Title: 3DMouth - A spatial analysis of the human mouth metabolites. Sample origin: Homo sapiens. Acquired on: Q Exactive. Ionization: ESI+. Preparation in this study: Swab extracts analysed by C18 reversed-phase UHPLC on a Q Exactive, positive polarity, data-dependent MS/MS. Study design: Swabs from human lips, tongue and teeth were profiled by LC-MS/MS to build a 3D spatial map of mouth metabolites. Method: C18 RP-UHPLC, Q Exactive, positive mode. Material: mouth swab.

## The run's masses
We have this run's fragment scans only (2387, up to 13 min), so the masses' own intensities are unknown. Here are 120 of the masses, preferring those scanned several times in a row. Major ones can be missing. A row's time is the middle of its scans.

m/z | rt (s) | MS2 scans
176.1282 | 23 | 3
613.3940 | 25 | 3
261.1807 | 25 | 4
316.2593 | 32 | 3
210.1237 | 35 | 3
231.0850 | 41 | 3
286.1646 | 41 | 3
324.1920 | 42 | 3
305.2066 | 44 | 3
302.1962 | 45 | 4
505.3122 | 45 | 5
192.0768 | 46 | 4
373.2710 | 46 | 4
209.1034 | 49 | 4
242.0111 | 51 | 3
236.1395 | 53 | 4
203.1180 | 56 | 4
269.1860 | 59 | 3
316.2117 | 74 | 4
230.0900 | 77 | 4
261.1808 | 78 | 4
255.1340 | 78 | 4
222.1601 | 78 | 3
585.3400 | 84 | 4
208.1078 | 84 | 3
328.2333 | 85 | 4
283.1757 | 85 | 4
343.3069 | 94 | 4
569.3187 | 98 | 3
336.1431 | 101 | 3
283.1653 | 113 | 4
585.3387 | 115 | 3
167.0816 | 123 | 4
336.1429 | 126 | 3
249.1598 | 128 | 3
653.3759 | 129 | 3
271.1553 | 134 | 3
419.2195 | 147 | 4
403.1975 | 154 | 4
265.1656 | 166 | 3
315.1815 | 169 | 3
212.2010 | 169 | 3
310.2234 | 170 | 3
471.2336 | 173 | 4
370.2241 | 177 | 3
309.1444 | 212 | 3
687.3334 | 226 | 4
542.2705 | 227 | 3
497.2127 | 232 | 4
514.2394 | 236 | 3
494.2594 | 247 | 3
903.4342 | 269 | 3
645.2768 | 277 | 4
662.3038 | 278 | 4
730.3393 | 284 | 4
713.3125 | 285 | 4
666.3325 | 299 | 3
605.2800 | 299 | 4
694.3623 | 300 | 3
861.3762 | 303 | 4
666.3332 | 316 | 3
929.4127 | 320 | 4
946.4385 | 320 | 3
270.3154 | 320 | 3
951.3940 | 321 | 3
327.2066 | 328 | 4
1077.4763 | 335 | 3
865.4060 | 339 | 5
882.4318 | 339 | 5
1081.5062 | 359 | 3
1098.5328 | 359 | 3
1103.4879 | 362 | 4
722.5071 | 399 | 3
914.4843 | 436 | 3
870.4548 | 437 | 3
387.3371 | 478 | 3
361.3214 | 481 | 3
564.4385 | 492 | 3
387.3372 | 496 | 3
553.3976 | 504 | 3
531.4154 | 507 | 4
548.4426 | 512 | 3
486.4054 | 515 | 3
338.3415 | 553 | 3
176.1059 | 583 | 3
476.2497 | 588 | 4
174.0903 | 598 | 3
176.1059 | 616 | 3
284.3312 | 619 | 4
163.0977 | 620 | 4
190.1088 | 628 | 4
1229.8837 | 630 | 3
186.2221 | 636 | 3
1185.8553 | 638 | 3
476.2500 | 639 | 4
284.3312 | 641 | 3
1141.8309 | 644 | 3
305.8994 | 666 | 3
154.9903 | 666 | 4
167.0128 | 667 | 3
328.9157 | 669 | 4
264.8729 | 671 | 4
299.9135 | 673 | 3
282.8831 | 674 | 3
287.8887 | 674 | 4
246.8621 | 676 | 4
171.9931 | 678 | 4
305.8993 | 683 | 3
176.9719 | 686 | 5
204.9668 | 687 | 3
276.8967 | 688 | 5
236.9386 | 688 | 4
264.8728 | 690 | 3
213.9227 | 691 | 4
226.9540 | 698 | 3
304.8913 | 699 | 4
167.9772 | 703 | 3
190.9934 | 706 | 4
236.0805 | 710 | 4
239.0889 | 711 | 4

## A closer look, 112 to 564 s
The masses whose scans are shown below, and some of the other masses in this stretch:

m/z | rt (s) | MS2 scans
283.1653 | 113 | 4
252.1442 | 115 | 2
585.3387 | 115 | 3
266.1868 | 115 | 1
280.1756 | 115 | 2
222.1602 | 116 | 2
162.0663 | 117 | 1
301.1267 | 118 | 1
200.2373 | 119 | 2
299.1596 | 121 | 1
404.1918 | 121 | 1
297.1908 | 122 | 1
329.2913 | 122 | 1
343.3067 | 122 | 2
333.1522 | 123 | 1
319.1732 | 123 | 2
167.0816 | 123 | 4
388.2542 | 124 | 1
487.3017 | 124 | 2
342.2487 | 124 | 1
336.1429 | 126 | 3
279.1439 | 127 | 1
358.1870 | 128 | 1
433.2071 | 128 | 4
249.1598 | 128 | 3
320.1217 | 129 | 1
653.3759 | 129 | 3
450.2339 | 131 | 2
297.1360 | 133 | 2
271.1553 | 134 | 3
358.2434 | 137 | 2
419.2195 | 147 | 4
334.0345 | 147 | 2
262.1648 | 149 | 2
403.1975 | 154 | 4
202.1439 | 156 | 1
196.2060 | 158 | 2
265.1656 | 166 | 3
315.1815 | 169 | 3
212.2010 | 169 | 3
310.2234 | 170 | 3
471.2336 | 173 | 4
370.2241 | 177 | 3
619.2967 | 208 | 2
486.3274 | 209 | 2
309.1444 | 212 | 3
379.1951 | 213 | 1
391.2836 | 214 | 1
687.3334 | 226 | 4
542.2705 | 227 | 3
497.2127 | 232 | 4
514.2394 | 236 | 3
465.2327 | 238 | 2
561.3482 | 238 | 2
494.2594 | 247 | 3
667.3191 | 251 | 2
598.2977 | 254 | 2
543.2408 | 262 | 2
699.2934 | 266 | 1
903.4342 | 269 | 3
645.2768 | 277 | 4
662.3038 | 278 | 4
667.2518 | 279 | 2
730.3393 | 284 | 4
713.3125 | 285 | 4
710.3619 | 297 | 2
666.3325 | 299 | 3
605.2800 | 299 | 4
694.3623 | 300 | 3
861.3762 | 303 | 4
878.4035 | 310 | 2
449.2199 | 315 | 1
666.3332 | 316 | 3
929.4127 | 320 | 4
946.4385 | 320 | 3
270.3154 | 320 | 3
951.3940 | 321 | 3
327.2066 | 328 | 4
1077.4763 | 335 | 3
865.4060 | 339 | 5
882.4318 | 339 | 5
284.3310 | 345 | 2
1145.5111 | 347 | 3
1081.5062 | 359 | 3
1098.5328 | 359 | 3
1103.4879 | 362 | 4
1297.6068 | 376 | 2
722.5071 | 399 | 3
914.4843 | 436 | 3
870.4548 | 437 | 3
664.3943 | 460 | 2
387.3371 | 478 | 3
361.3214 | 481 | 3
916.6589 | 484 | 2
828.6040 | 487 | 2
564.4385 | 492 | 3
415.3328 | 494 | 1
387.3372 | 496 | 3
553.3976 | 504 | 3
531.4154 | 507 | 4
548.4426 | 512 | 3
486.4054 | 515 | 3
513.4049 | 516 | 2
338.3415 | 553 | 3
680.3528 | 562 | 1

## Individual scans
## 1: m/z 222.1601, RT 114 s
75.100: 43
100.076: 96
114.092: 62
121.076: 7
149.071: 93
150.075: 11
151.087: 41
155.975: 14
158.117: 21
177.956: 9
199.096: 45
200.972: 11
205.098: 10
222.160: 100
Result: C12H20N3O+; most likely C12H19N3O as [M+H]+. No structure assigned. Estimated probability 0.87. Class: Benzene and substituted derivatives.
Possible structures for C12H19N3O [M+H]+ (probability): 3-(5-amino-2-methylphenyl)-1,1-diethylurea, CCN(CC)C(=O)Nc1cc(N)ccc1C 0.05; 3-(3-amino-4-methylphenyl)-1,1-diethylurea, CCN(CC)C(=O)Nc1ccc(C)c(N)c1 0.05; 3-(3-amino-2-methylphenyl)-1,1-diethylurea, CCN(CC)C(=O)Nc1cccc(N)c1C 0.04; not listed 0.86
Fragment ions: 222.160 = C12H20N3O+ precursor; 151.087 = C8H11N2O+ loss of C4H9N; 149.071 = C8H9N2O+ loss of C4H11N; 121.076 = C7H9N2+; 114.092 = C6H12NO+; 100.076 = C5H10NO+

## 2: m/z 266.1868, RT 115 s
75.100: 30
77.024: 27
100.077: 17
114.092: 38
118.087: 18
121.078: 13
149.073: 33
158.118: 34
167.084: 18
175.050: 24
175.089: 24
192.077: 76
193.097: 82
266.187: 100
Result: Ion formula C14H24N3O2+; adduct and structure open. This scan alone may not settle the call. Estimated probability 0.96.
Fragment ions: 266.187 = C14H24N3O2+ precursor; 193.097 = C10H13N2O2+ loss of C4H11N; 158.118 = C8H16NO2+; 149.073 = C8H9N2O+; 121.078 = C7H9N2+; 118.087 = C5H12NO2+; 114.092 = C6H12NO+; 100.077 = C5H10NO+

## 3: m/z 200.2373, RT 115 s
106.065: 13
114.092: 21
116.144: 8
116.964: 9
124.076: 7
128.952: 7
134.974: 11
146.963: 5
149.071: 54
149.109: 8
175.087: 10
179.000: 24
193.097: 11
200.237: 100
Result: Tentative composition C13H30N+. Much of the strong signal is not assigned to this ion.

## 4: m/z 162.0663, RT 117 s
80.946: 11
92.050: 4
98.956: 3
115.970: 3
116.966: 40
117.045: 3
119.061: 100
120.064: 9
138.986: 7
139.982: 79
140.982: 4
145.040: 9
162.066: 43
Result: C8H8N3O+; most likely C8H7N3O as [M+H]+. No structure assigned.

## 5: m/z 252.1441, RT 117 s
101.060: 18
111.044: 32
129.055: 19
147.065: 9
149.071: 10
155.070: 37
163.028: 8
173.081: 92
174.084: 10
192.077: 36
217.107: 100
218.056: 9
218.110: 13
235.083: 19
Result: Tentatively 6-[2-(2-hydroxyethoxy)ethoxy]-6-oxohexanoic acid, O=C(O)CCCCC(=O)OCCOCCO or a related isomer (C10H18O6, [M+NH4]+). Estimated probability 0.52.
Possible structures for C10H18O6 [M+NH4]+ (probability): 6-[2-(2-hydroxyethoxy)ethoxy]-6-oxohexanoic acid, O=C(O)CCCCC(=O)OCCOCCO 0.41; bis(2-hydroxyethyl) hexanedioate, O=C(CCCCC(=O)OCCO)OCCO 0.22; bis(2-hydroxyethyl) 3-methylpentanedioate, CC(CC(=O)OCCO)CC(=O)OCCO 0.04; not listed 0.33
Fragment ions: 217.107 = C10H17O5+ loss of H2O + NH3; 147.065 = C6H11O4+; 129.055 = C6H9O3+; 111.044 = C6H7O2+; 101.060 = C5H9O2+

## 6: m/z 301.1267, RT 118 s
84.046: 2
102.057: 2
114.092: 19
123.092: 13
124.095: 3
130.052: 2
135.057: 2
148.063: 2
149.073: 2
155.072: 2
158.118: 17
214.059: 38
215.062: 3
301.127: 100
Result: Tentative composition C13H18N4NaO3+. This ion alone may not settle the call. Estimated probability 0.74.
Fragment ions: 301.127 = C13H18N4NaO3+ precursor; 214.059 = C9H9N3NaO2+ loss of C4H9NO; 158.118 = C8H16NO2+; 135.057 = C7H7N2O+; 130.052 = C5H8NO3+; 123.092 = C7H11N2+; 114.092 = C6H12NO+; 102.057 = C4H8NO2+; 84.046 = C4H6NO+

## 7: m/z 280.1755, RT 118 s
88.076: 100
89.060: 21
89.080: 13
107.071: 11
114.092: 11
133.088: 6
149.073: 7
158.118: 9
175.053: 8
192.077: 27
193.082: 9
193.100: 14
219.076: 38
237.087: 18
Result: Tentative composition C12H26NO6+. This scan alone may not settle the call. Estimated probability 0.72.
Fragment ions: 158.118 = C8H16NO2+; 133.088 = C6H13O3+; 107.071 = C4H11O3+; 89.060 = C4H9O2+

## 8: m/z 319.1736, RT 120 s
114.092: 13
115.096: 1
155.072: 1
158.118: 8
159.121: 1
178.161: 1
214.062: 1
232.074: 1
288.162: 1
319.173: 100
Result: Ion formula C13H28NaO7+; adduct and structure open. This ion alone may not settle the call.

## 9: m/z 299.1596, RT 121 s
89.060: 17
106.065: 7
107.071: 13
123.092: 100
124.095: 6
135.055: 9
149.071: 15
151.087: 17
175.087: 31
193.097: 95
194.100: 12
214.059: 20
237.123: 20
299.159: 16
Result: Tentative composition C14H23N2O5+. Estimated probability 0.81.
Fragment ions: 299.159 = C14H23N2O5+ precursor; 237.123 = C12H17N2O3+ loss of C2H6O2; 193.097 = C10H13N2O2+; 151.087 = C8H11N2O+; 149.071 = C8H9N2O+; 135.055 = C7H7N2O+; 123.092 = C7H11N2+; 107.071 = C4H11O3+; 106.065 = C7H8N+; 89.060 = C4H9O2+

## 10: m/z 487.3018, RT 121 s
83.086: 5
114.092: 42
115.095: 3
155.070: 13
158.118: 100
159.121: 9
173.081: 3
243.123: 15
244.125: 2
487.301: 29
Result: Formula candidates: C24H43N2O8+, score 0.30. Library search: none.

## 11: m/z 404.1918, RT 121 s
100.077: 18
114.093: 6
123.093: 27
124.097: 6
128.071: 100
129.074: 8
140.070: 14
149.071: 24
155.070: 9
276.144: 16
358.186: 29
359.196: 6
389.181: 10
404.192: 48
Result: Losses from the precursor: CH2O2 to 358.186. By mass alone: 123.093 C7H11N2+, 114.093 C6H12NO+, 100.077 C5H10NO+. No formula scored well. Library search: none.

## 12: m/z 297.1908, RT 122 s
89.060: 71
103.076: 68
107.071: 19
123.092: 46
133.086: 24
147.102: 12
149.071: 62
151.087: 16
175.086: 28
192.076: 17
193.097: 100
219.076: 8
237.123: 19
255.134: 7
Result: Ion formula C13H29O7+; adduct and structure open. Much of the strong signal is not assigned to this ion.

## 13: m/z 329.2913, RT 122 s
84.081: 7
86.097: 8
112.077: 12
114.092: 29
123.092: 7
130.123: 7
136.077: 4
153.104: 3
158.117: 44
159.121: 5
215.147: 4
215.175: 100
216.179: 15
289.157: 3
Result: By mass alone: 112.077 C6H10NO+, 86.097 C5H12N+, 84.081 C5H10N+. Formula candidates: C17H37N4O2+, score 0.12. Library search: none.

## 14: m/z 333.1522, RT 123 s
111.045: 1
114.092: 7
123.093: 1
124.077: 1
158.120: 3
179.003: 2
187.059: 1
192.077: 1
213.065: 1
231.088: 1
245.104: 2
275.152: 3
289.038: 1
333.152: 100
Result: Tentative composition C13H26NaO8+.

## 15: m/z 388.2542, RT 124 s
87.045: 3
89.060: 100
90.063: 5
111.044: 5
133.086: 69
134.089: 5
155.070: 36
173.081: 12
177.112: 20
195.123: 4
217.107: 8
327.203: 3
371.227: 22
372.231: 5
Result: [M+NH4]+ of C16H34O9; best candidate, uncertain: Octaethylene glycol, OCCOCCOCCOCCOCCOCCOCCOCCO. Estimated probability 0.54. Class: Organooxygen compounds.
Possible structures for C16H34O9 [M+NH4]+ (probability): Octaethylene glycol, OCCOCCOCCOCCOCCOCCOCCOCCO 0.54; not listed 0.46
Fragment ions: 371.227 = C16H35O9+ loss of NH3; 177.112 = C8H17O4+; 133.086 = C6H13O3+; 111.044 = C6H7O2+; 89.060 = C4H9O2+

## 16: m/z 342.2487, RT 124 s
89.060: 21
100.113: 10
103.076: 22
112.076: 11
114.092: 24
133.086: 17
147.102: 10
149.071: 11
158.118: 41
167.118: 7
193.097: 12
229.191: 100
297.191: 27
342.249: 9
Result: Tentative composition C15H36NO7+. This scan alone may not settle the call. Estimated probability 0.80.
Fragment ions: 342.249 = C15H36NO7+ precursor; 297.191 = C13H29O7+ loss of C2H7N; 158.118 = C8H16NO2+; 147.102 = C7H15O3+; 133.086 = C6H13O3+; 103.076 = C5H11O2+; 89.060 = C4H9O2+

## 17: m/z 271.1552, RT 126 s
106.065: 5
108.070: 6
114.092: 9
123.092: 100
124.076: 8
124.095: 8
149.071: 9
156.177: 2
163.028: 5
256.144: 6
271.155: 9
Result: Tentative composition C15H19N4O+. Estimated probability 0.54.
Possible structures for C15H18N4O [M+H]+ (probability): 1,3-bis(5-amino-2-methylphenyl)urea, Cc1ccc(N)cc1NC(=O)Nc1cc(N)ccc1C 0.23; 1,3-bis(3-amino-4-methylphenyl)urea, Cc1ccc(NC(=O)Nc2ccc(C)c(N)c2)cc1N 0.07; not listed 0.70
Fragment ions: 271.155 = C15H19N4O+ precursor; 149.071 = C8H9N2O+; 124.076 = C7H10NO+; 123.092 = C7H11N2+; 114.092 = C6H12NO+; 106.065 = C7H8N+

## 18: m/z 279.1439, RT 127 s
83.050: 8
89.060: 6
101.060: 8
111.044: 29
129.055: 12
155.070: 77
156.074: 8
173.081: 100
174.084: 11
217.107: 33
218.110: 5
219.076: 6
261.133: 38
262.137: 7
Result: Tentatively O=C(CCCCC(=O)OCCOCCO)OCCO or a related isomer (C12H22O7, [M+H]+). Estimated probability 0.52. Class: Fatty Acyls.
Possible structures for C12H22O7 [M+H]+ (probability): O=C(CCCCC(=O)OCCOCCO)OCCO 0.27; 6-[2-[2-(2-hydroxyethoxy)ethoxy]ethoxy]-6-oxohexanoic acid, O=C(O)CCCCC(=O)OCCOCCOCCO 0.03; not listed 0.70
Fragment ions: 261.133 = C12H21O6+ loss of H2O; 217.107 = C10H17O5+ loss of C2H6O2; 129.055 = C6H9O3+; 111.044 = C6H7O2+; 101.060 = C5H9O2+; 89.060 = C4H9O2+; 83.050 = C5H7O+

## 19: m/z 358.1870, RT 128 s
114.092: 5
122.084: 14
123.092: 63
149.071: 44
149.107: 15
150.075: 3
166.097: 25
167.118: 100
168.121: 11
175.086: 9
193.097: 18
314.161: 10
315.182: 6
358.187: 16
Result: C18H24N5O3+; most likely C18H23N5O3 as [M+H]+. No structure assigned. Estimated probability 0.87.
Fragment ions: 358.187 = C18H24N5O3+ precursor; 315.182 = C17H23N4O2+ loss of HNCO; 314.161 = C16H20N5O2+ loss of C2H4O; 193.097 = C10H13N2O2+; 175.086 = C10H11N2O+; 167.118 = C9H15N2O+; 166.097 = C8H12N3O+; 149.107 = C9H13N2+; 149.071 = C8H9N2O+; 123.092 = C7H11N2+; 114.092 = C6H12NO+

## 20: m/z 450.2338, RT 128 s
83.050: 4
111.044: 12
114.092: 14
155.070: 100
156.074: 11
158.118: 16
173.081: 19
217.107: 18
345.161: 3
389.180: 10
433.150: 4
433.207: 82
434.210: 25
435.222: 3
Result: [M+NH4]+ of C20H32O10, probably 1,4,7,14,17,20-hexaoxacyclohexacosane-8,13,21,26-tetrone, O=C1CCCCC(=O)OCCOCCOC(=O)CCCCC(=O)OCCOCCO1. Estimated probability 0.73. Class: Carboxylic acids and derivatives.
Possible structures for C20H32O10 [M+NH4]+ (probability): 1,4,7,14,17,20-hexaoxacyclohexacosane-8,13,21,26-tetrone, O=C1CCCCC(=O)OCCOCCOC(=O)CCCCC(=O)OCCOCCO1 0.73; not listed 0.27
Fragment ions: 433.207 = C20H33O10+ loss of NH3; 389.180 = C18H29O9+ loss of C2H7NO; 217.107 = C10H17O5+; 158.118 = C8H16NO2+; 111.044 = C6H7O2+; 83.050 = C5H7O+

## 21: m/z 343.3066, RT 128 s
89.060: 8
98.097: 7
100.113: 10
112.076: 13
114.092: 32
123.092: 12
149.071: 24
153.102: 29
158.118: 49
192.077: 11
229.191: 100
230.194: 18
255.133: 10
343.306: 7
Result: By mass alone: 100.113 C6H14N+, 98.097 C6H12N+, 89.060 C4H9O2+. No formula scored well. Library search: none.

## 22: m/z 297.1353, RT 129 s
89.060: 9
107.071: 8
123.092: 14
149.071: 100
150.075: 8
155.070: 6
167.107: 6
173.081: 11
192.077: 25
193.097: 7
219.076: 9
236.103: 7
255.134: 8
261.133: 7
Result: The ion at 149.071 would be the monomer if this is a proton-bound dimer. By mass alone: 107.071 C4H11O3+, 89.060 C4H9O2+. No formula scored well. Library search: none.

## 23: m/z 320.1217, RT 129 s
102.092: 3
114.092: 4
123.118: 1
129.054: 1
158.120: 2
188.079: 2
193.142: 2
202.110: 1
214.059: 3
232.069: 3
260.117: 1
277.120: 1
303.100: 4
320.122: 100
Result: C13H19N3NaO5+; most likely C13H19N3O5 as [M+Na]+. No structure assigned. Estimated probability 0.79.
Fragment ions: 320.122 = C13H19N3NaO5+ precursor; 232.069 = C9H11N3NaO3+ loss of C4H8O2; 214.059 = C9H9N3NaO2+; 188.079 = C8H11N3NaO+; 123.118 = C9H15+; 114.092 = C6H12NO+; 102.092 = C5H12NO+

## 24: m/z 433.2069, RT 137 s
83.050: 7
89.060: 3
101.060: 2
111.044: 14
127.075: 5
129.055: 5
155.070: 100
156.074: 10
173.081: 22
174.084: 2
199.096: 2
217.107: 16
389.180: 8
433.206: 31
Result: [M+H]+ of C20H32O10; best candidate, uncertain: 1,4,7,14,17,20-hexaoxacyclohexacosane-8,13,21,26-tetrone, O=C1CCCCC(=O)OCCOCCOC(=O)CCCCC(=O)OCCOCCO1. Estimated probability 0.67. Class: Carboxylic acids and derivatives.
Possible structures for C20H32O10 [M+H]+ (probability): 1,4,7,14,17,20-hexaoxacyclohexacosane-8,13,21,26-tetrone, O=C1CCCCC(=O)OCCOCCOC(=O)CCCCC(=O)OCCOCCO1 0.67; not listed 0.33
Fragment ions: 433.206 = C20H33O10+ precursor; 389.180 = C18H29O9+ loss of C2H4O; 217.107 = C10H17O5+; 129.055 = C6H9O3+; 127.075 = C7H11O2+; 111.044 = C6H7O2+; 83.050 = C5H7O+

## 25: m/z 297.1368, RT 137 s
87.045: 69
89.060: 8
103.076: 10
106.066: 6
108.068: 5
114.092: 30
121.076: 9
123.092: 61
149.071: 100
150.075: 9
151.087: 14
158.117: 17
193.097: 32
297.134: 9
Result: Tentative composition C15H21O6+. Possibly formed in the source. Much of the strong signal is not assigned to this ion.

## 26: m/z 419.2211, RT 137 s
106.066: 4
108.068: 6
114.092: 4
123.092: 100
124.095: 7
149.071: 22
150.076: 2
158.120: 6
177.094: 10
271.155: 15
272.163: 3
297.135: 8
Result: Tentatively Cc1ccc(NC(=O)NC(C)c2ccccn2)cc1NC(=O)NC(C)c1ccccn1 or a related isomer (C23H26N6O2, [M+H]+). Estimated probability 0.51. Class: Benzene and substituted derivatives.
Fragment ions: 297.135 = C16H17N4O2+; 271.155 = C15H19N4O+; 149.071 = C8H9N2O+; 123.092 = C7H11N2+; 114.092 = C6H12NO+

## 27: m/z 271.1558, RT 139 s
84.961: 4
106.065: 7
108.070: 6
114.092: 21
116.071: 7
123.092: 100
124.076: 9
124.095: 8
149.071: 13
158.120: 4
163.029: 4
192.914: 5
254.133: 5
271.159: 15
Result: C15H19N4O+; most likely C15H18N4O as [M+H]+. No structure assigned. Estimated probability 0.79.
Possible structures for C15H18N4O [M+H]+ (probability): 1,3-bis(3-amino-4-methylphenyl)urea, Cc1ccc(NC(=O)Nc2ccc(C)c(N)c2)cc1N 0.16; 1,3-bis(5-amino-2-methylphenyl)urea, Cc1ccc(N)cc1NC(=O)Nc1cc(N)ccc1C 0.14; not listed 0.70
Fragment ions: 271.159 = C15H19N4O+ precursor; 149.071 = C8H9N2O+; 124.076 = C7H10NO+; 123.092 = C7H11N2+; 114.092 = C6H12NO+; 106.065 = C7H8N+

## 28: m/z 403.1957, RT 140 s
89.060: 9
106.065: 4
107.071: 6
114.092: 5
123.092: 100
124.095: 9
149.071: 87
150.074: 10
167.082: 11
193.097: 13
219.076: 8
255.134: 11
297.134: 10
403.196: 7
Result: By mass alone: 107.071 C4H11O3+, 89.060 C4H9O2+. No formula scored well. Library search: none.

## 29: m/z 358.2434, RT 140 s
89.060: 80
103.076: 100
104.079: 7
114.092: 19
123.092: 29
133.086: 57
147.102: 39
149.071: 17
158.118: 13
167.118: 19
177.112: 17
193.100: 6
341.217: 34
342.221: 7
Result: Tentatively COCCOCCOCCOCCOCCOCCOCCO or a related isomer (C15H32O8, [M+NH4]+). Estimated probability 0.51.
Possible structures for C15H32O8 [M+NH4]+ (probability): COCCOCCOCCOCCOCCOCCOCCO 0.31; not listed 0.69
Fragment ions: 341.217 = C15H33O8+ loss of NH3; 177.112 = C8H17O4+; 158.118 = C8H16NO2+; 147.102 = C7H15O3+; 133.086 = C6H13O3+; 103.076 = C5H11O2+; 89.060 = C4H9O2+

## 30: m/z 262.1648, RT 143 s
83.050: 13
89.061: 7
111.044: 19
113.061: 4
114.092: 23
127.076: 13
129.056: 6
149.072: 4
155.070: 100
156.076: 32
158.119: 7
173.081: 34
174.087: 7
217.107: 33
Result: C12H24NO5+; most likely C12H23NO5 as [M+H]+. No structure assigned. This scan alone may not settle the call. Estimated probability 0.81.
Fragment ions: 217.107 = C10H17O5+ loss of C2H7N; 158.119 = C8H16NO2+; 129.056 = C6H9O3+; 127.076 = C7H11O2+; 114.092 = C6H12NO+; 113.061 = C6H9O2+; 111.044 = C6H7O2+; 89.061 = C4H9O2+; 83.050 = C5H7O+

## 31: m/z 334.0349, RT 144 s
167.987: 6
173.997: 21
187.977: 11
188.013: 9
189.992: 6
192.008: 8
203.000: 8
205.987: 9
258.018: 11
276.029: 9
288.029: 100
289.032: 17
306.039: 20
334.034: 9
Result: Likely iron adduct ion: FeC11H18O8+. Estimated probability 0.80.

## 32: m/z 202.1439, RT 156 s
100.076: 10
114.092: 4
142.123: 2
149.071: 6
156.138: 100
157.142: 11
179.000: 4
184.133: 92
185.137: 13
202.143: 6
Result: C10H20NO3+; most likely C10H19NO3 as [M+H]+. No structure assigned. Estimated probability 0.97. Class: Fatty Acyls.
Possible structures for C10H19NO3 [M+H]+ (probability): 5-oxo-5-(pentylamino)pentanoic acid, CCCCCNC(=O)CCCC(=O)O 0.07; 5-(3-methylbutylamino)-5-oxopentanoic acid, CC(C)CCNC(=O)CCCC(=O)O 0.04; not listed 0.89
Fragment ions: 202.143 = C10H20NO3+ precursor; 184.133 = C10H18NO2+ loss of H2O; 156.138 = C9H18NO+ loss of CH2O2; 100.076 = C5H10NO+

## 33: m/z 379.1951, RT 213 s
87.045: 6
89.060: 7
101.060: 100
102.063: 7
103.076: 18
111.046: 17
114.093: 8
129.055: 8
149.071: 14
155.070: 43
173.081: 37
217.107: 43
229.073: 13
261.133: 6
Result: C17H31O9+; most likely C17H30O9 as [M+H]+. No structure assigned. Estimated probability 0.90.
Fragment ions: 261.133 = C12H21O6+; 217.107 = C10H17O5+; 129.055 = C6H9O3+; 111.046 = C6H7O2+; 103.076 = C5H11O2+; 101.060 = C5H9O2+; 89.060 = C4H9O2+; 87.045 = C4H7O2+

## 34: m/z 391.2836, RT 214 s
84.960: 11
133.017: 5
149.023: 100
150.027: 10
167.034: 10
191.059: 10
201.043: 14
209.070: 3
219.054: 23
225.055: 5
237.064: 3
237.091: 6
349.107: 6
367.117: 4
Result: Tentative composition C24H39O4+. Estimated probability 0.85. Class: Benzene and substituted derivatives.
Fragment ions: 167.034 = C8H7O4+; 149.023 = C8H5O3+

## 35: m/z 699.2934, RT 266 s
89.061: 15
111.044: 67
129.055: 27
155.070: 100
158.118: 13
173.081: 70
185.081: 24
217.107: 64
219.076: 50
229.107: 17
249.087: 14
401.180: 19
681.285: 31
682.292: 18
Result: Losses from the precursor: H2O to 681.285. By mass alone: 89.061 C4H9O2+. Formula candidates: C39H43N2O10+, score 0.27. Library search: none.

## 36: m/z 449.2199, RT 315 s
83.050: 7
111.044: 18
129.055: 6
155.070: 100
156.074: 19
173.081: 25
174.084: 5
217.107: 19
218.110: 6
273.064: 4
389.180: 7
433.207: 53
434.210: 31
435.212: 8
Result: Tentative composition C28H30N2NaO2+. This ion alone may not settle the call. Estimated probability 0.61.
Fragment ions: 111.044 = C6H7O2+; 83.050 = C5H7O+

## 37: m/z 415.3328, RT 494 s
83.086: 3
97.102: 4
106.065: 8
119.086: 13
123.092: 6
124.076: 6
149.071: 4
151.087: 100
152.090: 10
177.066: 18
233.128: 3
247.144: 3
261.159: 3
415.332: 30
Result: C26H43N2O2+; most likely C26H42N2O2 as [M+H]+. No structure assigned. Estimated probability 0.94. Class: Benzene and substituted derivatives.
Fragment ions: 415.332 = C26H43N2O2+ precursor; 177.066 = C9H9N2O2+; 151.087 = C8H11N2O+; 124.076 = C7H10NO+; 123.092 = C7H11N2+; 119.086 = C9H11+; 106.065 = C7H8N+; 97.102 = C7H13+

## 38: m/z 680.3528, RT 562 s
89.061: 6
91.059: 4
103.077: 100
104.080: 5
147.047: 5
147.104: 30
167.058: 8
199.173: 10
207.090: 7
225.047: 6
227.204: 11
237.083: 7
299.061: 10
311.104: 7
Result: C39H44F2N7O2+ fits the precursor's mass; [M+H]+ of C39H43F2N7O2. Structure not assigned.
Fragment ions: 167.058 = C6H7N4O2+; 147.104 = C5H12FN4+; 147.047 = C4H5F2N4+; 103.077 = C5H11O2+

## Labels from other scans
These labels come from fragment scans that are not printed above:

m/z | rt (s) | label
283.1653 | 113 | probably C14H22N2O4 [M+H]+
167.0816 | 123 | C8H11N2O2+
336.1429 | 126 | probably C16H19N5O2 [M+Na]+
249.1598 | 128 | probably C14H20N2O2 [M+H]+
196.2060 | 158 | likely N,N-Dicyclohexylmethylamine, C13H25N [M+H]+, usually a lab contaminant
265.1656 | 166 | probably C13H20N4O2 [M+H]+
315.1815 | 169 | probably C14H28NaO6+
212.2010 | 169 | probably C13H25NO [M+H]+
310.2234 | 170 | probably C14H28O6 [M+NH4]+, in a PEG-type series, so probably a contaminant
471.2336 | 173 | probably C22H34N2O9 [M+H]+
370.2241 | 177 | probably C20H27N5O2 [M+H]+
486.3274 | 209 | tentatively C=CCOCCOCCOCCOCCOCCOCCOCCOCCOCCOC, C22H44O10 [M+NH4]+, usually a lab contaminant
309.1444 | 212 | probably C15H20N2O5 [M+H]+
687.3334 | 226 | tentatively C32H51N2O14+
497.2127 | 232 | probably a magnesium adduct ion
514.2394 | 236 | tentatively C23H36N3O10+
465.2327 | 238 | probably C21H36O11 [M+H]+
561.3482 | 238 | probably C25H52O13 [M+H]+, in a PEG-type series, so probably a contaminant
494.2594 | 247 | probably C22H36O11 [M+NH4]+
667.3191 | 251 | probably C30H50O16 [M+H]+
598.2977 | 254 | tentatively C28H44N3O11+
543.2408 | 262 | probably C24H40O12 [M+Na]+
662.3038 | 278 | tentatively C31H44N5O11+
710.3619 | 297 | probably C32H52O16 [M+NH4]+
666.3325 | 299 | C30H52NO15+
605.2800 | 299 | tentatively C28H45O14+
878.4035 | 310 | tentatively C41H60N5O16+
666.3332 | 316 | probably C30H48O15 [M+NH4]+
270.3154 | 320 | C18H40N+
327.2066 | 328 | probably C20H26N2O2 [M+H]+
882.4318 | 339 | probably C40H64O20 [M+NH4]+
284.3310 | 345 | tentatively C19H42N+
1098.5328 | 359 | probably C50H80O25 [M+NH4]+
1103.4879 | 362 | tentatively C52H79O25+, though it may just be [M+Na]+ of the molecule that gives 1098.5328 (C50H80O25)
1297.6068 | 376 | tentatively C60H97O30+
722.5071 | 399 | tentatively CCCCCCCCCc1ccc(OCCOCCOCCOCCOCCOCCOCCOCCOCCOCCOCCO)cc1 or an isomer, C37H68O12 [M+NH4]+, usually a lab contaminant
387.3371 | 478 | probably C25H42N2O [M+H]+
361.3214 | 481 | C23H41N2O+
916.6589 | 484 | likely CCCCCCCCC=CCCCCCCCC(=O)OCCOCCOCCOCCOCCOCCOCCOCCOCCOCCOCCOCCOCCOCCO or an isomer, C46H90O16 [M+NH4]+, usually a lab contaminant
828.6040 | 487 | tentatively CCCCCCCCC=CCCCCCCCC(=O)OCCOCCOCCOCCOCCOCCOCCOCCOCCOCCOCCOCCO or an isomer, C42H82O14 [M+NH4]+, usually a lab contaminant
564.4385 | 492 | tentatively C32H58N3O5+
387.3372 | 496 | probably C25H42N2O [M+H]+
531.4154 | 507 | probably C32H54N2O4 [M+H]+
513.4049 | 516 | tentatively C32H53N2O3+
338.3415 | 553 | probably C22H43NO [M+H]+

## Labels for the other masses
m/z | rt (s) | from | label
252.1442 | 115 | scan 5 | tentatively 6-[2-(2-hydroxyethoxy)ethoxy]-6-oxohexanoic acid or an isomer, C10H18O6 [M+NH4]+, usually a lab contaminant
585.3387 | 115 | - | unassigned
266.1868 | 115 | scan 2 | probably C14H24N3O2+
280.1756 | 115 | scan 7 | tentatively C12H26NO6+
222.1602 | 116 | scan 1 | probably C12H19N3O [M+H]+
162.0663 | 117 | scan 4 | probably C8H7N3O [M+H]+
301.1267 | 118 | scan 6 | tentatively C13H18N4NaO3+
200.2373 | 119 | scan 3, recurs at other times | tentatively C13H30N+ (the spectrum may be mixed) (perhaps background, or a peak's tail)
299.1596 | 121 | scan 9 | tentatively C14H23N2O5+
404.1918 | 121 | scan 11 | unassigned
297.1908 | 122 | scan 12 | probably C13H29O7+ (the spectrum may be mixed), in a PEG-type series, so probably a contaminant
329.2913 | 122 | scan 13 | unassigned
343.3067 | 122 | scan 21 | unassigned
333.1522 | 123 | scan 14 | tentatively C13H26NaO8+
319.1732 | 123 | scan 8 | probably C13H28NaO7+
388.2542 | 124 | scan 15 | tentatively Octaethylene glycol, C16H34O9 [M+NH4]+, usually a lab contaminant
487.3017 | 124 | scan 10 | unassigned
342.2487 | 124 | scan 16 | tentatively C15H36NO7+, in a PEG-type series, so probably a contaminant
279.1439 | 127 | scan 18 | tentatively O=C(CCCCC(=O)OCCOCCO)OCCO or an isomer, C12H22O7 [M+H]+, usually a lab contaminant
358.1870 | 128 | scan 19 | probably C18H23N5O3 [M+H]+
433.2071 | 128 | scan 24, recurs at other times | tentatively 1,4,7,14,17,20-hexaoxacyclohexacosane-8,13,21,26-tetrone, C20H32O10 [M+H]+, usually a lab contaminant (perhaps background, or a peak's tail)
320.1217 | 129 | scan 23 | probably C13H19N3O5 [M+Na]+
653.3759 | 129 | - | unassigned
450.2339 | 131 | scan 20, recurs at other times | likely 1,4,7,14,17,20-hexaoxacyclohexacosane-8,13,21,26-tetrone, C20H32O10 [M+NH4]+, usually a lab contaminant (perhaps background, or a peak's tail)
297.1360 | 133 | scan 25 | tentatively C15H21O6+ (the spectrum may be mixed)
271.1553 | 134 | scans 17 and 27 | probably C15H18N4O [M+H]+
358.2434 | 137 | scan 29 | tentatively COCCOCCOCCOCCOCCOCCOCCO or an isomer, C15H32O8 [M+NH4]+, usually a lab contaminant
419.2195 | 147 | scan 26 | tentatively Cc1ccc(NC(=O)NC(C)c2ccccn2)cc1NC(=O)NC(C)c1ccccn1 or an isomer, C23H26N6O2 [M+H]+
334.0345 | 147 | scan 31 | probably an iron adduct ion
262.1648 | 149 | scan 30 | probably C12H23NO5 [M+H]+
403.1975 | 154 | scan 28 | unassigned
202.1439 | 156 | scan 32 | probably C10H19NO3 [M+H]+
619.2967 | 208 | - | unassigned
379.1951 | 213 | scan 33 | probably C17H30O9 [M+H]+
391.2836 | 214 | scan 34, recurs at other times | tentatively C24H39O4+ (perhaps background, or a peak's tail)
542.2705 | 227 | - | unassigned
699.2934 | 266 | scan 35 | unassigned
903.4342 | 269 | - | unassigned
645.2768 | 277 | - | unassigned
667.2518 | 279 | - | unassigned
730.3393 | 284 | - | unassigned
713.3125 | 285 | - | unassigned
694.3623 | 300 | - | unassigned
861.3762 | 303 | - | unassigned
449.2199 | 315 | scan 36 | tentatively C28H30N2NaO2+
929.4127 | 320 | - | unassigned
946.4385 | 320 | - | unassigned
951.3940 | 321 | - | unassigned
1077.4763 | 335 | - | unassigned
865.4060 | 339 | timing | probably [M+H]+ of the molecule that gives 882.4318 (C40H64O20)
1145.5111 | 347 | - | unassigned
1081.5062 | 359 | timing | probably [M+H]+ of the molecule that gives 1098.5328 (C50H80O25)
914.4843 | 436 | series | likely a PEG-type polymer or detergent, in a series 44.026 Da apart in neutral mass
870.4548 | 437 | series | likely a PEG-type polymer or detergent, in a series 44.026 Da apart in neutral mass
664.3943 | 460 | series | likely a PEG-type polymer or detergent, in a series 44.026 Da apart in neutral mass
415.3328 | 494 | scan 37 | probably C26H42N2O2 [M+H]+
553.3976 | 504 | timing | probably [M+Na]+ of the molecule that gives 531.4154 (C32H54N2O4)
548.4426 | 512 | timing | probably [M+NH4]+ of the molecule that gives 531.4154 (C32H54N2O4)
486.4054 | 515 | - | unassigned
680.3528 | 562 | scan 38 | probably C39H43F2N7O2 [M+H]+

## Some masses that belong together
- At 339 s, 2 masses probably come from one molecule, C40H64O20: 882.4318 [M+NH4]+ and 865.4060 [M+H]+.
- At 359 s, 2 masses probably come from one molecule, C50H80O25: 1098.5328 [M+NH4]+ and 1081.5062 [M+H]+.
- At 507 s, 3 masses probably come from one molecule, C32H54N2O4: 531.4154 [M+H]+, 553.3976 [M+Na]+ and 548.4426 [M+NH4]+.